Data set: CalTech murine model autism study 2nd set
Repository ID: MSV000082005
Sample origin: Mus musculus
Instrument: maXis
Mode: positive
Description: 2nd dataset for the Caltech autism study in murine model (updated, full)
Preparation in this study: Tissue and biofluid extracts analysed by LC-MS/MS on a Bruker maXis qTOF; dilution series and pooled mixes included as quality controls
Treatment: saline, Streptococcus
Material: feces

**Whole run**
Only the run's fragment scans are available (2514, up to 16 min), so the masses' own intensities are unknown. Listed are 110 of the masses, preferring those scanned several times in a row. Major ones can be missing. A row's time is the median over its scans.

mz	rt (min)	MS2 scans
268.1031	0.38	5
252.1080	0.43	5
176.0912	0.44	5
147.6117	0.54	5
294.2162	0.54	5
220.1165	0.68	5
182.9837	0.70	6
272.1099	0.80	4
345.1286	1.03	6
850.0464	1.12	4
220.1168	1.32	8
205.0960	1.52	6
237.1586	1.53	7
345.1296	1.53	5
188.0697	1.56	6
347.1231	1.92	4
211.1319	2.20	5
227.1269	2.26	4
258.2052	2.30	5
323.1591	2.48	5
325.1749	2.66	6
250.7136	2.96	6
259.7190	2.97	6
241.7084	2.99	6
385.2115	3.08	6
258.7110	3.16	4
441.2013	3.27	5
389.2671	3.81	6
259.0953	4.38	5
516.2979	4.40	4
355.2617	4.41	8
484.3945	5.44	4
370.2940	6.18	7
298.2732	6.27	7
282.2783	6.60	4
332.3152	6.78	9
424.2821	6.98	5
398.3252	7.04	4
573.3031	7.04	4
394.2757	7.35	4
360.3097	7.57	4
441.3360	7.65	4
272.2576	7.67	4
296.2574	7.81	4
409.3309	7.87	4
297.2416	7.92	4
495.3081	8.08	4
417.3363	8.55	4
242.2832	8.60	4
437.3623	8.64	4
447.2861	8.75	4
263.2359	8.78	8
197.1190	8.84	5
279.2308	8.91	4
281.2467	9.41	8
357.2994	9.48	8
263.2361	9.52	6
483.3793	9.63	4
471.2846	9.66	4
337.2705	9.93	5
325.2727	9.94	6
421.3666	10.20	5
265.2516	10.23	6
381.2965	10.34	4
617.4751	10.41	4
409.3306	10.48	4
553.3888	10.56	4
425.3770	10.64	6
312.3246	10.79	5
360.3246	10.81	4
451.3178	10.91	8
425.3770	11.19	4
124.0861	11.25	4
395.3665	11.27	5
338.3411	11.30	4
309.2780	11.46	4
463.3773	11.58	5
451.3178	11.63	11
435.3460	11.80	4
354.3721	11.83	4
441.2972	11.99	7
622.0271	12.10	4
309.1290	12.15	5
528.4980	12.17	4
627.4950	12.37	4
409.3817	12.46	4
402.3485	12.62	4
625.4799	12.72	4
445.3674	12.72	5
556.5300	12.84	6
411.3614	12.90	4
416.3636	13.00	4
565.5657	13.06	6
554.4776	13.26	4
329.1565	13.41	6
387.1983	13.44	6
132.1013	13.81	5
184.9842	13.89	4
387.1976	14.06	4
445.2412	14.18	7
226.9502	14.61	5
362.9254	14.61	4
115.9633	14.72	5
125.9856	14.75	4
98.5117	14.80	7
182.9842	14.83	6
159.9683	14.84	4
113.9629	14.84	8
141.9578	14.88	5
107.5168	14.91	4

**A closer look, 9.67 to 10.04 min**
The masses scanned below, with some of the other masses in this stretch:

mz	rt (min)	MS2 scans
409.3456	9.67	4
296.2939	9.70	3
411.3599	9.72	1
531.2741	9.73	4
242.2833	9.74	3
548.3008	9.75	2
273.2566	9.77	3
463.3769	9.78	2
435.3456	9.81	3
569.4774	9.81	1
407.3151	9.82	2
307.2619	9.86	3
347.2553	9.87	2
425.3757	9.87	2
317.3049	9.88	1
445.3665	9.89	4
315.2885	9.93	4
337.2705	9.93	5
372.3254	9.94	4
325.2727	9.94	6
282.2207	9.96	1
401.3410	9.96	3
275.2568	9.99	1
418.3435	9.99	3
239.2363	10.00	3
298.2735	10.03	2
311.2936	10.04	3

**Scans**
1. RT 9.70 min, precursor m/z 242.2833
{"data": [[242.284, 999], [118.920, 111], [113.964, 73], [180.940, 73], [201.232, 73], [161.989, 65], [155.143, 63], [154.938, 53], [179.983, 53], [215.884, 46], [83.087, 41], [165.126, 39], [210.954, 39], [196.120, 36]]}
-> Ion formula probably C16H36N+.

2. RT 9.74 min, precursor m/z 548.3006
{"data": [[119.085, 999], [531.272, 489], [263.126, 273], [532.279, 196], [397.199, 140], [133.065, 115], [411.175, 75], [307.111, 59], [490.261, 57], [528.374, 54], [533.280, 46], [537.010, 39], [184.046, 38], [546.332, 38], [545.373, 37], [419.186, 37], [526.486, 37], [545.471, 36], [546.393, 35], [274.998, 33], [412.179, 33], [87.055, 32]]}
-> Precursor loses NH3 to 531.272. Low-mass fragments fit 119.085 C9H11+. Formula: undetermined. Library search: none.

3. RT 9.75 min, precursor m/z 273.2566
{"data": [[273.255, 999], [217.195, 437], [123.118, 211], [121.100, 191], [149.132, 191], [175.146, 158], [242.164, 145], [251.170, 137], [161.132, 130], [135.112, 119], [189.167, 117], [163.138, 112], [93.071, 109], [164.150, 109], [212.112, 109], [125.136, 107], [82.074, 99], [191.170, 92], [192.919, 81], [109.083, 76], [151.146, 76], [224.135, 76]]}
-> Ion formula C20H33+; adduct and structure open.

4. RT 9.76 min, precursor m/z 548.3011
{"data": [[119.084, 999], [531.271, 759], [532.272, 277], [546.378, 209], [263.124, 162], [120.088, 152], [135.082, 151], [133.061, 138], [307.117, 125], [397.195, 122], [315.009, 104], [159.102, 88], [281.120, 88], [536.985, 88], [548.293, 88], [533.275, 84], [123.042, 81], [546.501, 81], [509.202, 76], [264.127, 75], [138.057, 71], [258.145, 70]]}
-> Ion formula probably C34H38N5O2+.

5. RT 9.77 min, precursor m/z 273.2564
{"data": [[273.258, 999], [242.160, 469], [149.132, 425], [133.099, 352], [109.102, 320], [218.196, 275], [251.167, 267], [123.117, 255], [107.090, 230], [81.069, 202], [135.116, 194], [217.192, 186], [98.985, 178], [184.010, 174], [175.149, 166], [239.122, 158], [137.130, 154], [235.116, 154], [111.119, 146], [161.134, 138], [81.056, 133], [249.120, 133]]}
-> Ion formula probably C20H33+. Much of the strong signal is not assigned to this ion.

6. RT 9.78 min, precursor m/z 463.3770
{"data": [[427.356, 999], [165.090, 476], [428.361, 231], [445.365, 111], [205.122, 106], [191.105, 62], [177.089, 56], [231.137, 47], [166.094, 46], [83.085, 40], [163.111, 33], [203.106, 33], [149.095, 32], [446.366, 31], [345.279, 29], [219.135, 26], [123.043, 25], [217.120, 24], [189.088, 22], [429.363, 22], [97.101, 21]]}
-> Ion formula C29H51O4+; adduct and structure open.
Assigned peaks: 83.085 C6H11+; 165.090 C10H13O2+; 191.105 C12H15O2+; 205.122 C13H17O2+; 231.137 C15H19O2+; 427.356 C29H47O2+ (2 H2O lost); 445.365 C29H49O3+ (H2O lost)

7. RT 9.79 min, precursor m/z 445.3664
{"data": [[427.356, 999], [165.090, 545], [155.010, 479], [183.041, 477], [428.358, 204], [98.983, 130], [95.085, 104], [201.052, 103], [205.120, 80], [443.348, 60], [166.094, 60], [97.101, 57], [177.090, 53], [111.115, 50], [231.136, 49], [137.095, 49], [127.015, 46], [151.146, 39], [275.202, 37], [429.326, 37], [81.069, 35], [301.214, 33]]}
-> Ion C29H49O3+, likely [M+H]+ of C29H48O3; structure open.
Assigned peaks: 95.085 C7H11+; 97.101 C7H13+; 137.095 C9H13O+; 165.090 C10H13O2+; 177.090 C11H13O2+; 205.120 C13H17O2+; 231.136 C15H19O2+; 427.356 C29H47O2+ (H2O lost)

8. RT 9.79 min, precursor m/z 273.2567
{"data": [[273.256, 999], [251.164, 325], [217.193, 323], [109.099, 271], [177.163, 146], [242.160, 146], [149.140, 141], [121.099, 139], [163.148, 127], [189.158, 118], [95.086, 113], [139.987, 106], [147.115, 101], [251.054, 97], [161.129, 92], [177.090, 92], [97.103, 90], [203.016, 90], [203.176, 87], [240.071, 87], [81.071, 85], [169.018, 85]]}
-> Ion formula probably C20H33+. Much of the strong signal is not assigned to this ion.

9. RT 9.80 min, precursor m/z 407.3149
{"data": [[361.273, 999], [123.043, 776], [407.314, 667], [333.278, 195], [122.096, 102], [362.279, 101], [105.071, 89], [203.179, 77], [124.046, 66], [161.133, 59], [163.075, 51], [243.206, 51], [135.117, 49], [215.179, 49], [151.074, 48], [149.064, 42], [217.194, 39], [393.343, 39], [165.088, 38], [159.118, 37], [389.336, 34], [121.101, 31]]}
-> Ion C25H43O4+, likely [M+H]+ of C25H42O4; structure open.
Assigned peaks: 123.043 C7H7O2+; 151.074 C9H11O2+; 163.075 C10H11O2+; 203.179 C15H23+; 215.179 C16H23+; 333.278 C22H37O2+ (C3H6O2 lost); 361.273 C23H37O3+ (C2H6O lost); 362.279 C23H38O3+•; 407.314 precursor

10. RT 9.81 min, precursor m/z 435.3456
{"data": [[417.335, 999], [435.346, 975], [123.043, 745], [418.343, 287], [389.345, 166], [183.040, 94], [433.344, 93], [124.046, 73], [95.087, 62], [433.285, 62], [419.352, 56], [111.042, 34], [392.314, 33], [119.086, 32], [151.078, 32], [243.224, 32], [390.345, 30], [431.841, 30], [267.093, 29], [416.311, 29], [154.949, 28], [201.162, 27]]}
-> Ion C27H47O4+, likely [M+H]+ of C27H46O4; structure open.
Assigned peaks: 123.043 C7H7O2+; 417.335 C27H45O3+ (H2O lost); 418.343 C27H46O3+•; 435.346 precursor

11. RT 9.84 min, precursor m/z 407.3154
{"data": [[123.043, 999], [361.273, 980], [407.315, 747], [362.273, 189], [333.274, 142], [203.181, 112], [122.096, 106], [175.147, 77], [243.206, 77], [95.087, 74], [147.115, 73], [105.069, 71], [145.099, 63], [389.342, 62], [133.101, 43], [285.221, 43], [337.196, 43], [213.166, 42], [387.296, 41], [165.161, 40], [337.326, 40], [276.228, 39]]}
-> Ion formula probably C25H43O4+. This scan alone may not settle the call.
Assigned peaks: 105.069 C8H9+; 123.043 C7H7O2+; 133.101 C10H13+; 175.147 C13H19+; 361.273 C23H37O3+ (C2H6O lost); 407.315 precursor

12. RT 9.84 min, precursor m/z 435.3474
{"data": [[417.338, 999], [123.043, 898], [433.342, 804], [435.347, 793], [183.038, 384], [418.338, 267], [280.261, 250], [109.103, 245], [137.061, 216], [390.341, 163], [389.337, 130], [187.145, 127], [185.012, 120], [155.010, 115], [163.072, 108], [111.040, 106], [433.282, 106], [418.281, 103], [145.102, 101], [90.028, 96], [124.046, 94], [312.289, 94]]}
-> Ion formula C27H47O4+; adduct and structure open. This scan alone may not settle the call.

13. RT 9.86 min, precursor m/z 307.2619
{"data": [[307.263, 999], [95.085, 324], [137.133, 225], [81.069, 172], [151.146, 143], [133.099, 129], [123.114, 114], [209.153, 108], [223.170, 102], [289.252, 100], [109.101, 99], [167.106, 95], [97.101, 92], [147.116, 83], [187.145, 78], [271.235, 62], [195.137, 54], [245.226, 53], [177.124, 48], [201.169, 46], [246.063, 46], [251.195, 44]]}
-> Ion formula C20H35O2+; adduct and structure open.
Assigned peaks: 81.069 C6H9+; 95.085 C7H11+; 97.101 C7H13+; 109.101 C8H13+; 147.116 C11H15+; 151.146 C11H19+; 167.106 C10H15O2+; 195.137 C12H19O2+; 209.153 C13H21O2+ (C7H14 lost); 245.226 C18H29+ (C2H6O2 lost); 289.252 C20H33O+ (H2O lost); 307.263 precursor

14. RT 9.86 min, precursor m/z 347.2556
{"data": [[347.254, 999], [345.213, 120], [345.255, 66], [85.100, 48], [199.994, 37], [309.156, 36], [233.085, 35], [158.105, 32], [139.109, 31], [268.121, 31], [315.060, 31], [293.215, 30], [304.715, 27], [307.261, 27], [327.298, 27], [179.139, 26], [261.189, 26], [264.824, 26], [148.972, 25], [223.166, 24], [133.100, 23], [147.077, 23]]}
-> Ion formula probably C20H36NaO3+. This ion alone may not settle the call.

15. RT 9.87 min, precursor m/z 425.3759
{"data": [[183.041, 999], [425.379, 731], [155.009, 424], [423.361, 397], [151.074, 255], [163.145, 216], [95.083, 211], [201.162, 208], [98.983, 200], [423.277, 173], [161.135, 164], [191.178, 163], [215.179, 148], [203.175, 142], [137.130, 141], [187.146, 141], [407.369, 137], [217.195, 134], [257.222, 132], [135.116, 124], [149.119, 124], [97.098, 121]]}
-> Low-mass fragments fit 135.116 C10H15+. Formula: undetermined. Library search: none.

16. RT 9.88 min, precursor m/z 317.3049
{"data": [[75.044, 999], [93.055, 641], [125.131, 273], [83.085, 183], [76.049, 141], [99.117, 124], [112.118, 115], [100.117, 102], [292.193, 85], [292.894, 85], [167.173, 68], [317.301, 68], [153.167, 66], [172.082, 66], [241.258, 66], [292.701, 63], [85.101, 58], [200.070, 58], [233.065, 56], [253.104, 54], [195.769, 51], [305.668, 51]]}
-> Low-mass fragments fit 85.101 C6H13+, 83.085 C6H11+, 75.044 C3H7O2+. Formula: undetermined. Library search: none.

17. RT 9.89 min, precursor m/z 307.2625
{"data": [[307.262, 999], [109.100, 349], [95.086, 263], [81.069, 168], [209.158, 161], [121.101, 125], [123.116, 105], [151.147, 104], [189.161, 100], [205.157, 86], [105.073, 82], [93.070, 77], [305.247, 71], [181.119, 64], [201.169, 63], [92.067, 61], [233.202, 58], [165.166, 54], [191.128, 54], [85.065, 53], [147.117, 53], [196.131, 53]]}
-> Ion formula C20H35O2+; adduct and structure open.

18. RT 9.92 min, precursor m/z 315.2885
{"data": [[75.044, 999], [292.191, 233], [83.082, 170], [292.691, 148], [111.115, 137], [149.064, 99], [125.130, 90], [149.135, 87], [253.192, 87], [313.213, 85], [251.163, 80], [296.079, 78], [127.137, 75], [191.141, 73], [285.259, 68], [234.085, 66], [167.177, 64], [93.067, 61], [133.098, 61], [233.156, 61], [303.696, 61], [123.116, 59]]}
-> Ion formula probably C19H39O3+.
Assigned peaks: 75.044 C3H7O2+; 123.116 C9H15+

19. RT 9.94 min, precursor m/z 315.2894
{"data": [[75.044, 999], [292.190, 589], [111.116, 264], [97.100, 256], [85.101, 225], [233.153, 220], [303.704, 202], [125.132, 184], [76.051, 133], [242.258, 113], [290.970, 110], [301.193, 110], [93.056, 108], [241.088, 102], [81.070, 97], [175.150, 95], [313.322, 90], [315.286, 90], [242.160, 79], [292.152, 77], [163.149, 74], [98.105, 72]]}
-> Ion formula probably C19H39O3+. This scan alone may not settle the call.
Assigned peaks: 75.044 C3H7O2+; 81.070 C6H9+; 85.101 C6H13+; 97.100 C7H13+; 111.116 C8H15+; 125.132 C9H17+; 315.286 precursor

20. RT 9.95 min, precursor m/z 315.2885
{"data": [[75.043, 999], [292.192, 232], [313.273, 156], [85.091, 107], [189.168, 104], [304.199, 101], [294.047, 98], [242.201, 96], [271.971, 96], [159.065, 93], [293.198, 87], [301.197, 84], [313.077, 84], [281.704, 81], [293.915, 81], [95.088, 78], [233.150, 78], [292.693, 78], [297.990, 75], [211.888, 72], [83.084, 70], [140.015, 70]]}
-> Ion formula probably C19H39O3+.
Assigned peaks: 75.043 C3H7O2+

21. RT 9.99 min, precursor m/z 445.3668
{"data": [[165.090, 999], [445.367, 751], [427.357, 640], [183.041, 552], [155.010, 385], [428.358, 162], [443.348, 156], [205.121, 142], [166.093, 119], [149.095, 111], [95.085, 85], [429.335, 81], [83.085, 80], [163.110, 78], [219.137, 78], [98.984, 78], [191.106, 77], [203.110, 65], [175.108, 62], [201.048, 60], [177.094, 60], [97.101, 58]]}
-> Ion C29H49O3+, likely [M+H]+ of C29H48O3; structure open.

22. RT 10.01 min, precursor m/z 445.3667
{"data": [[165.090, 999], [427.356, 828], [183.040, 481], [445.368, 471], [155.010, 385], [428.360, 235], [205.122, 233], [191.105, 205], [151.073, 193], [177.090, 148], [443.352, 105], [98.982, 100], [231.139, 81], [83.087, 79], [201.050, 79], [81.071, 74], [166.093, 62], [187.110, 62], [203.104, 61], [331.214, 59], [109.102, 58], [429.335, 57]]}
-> Ion formula probably C29H49O3+. This scan alone may not settle the call.
Assigned peaks: 165.090 C10H13O2+; 177.090 C11H13O2+; 187.110 C13H15O+; 191.105 C12H15O2+; 205.122 C13H17O2+; 427.356 C29H47O2+ (H2O lost); 429.335 C28H45O3+ (CH4 lost); 445.368 precursor

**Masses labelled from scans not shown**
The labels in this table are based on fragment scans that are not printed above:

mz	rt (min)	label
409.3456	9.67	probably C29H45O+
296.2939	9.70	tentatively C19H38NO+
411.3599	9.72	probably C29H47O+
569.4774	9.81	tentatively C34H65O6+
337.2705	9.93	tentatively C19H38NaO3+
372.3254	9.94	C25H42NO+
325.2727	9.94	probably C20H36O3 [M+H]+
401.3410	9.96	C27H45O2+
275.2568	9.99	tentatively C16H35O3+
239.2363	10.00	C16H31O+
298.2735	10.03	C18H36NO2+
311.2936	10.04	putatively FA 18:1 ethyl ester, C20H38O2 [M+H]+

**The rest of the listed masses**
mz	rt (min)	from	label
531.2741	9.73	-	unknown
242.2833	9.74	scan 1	tentatively C16H36N+
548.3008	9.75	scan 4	tentatively C34H38N5O2+
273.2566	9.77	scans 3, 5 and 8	probably C20H33+
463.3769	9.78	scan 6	C29H51O4+
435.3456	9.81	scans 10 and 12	probably C27H46O4 [M+H]+
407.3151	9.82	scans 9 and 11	probably C25H42O4 [M+H]+
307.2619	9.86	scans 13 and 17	C20H35O2+
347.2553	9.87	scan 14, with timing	probably [M+Na]+ of the molecule that gives 325.2727 (C20H36O3)
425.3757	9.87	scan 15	unknown
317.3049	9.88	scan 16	unknown
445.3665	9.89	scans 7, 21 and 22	probably C29H48O3 [M+H]+
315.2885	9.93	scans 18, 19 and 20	tentatively C19H39O3+
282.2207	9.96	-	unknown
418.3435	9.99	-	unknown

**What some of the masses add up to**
- At 9.94 min, 2 masses probably come from one molecule, C20H36O3: 325.2727 [M+H]+ and 347.2553 [M+Na]+.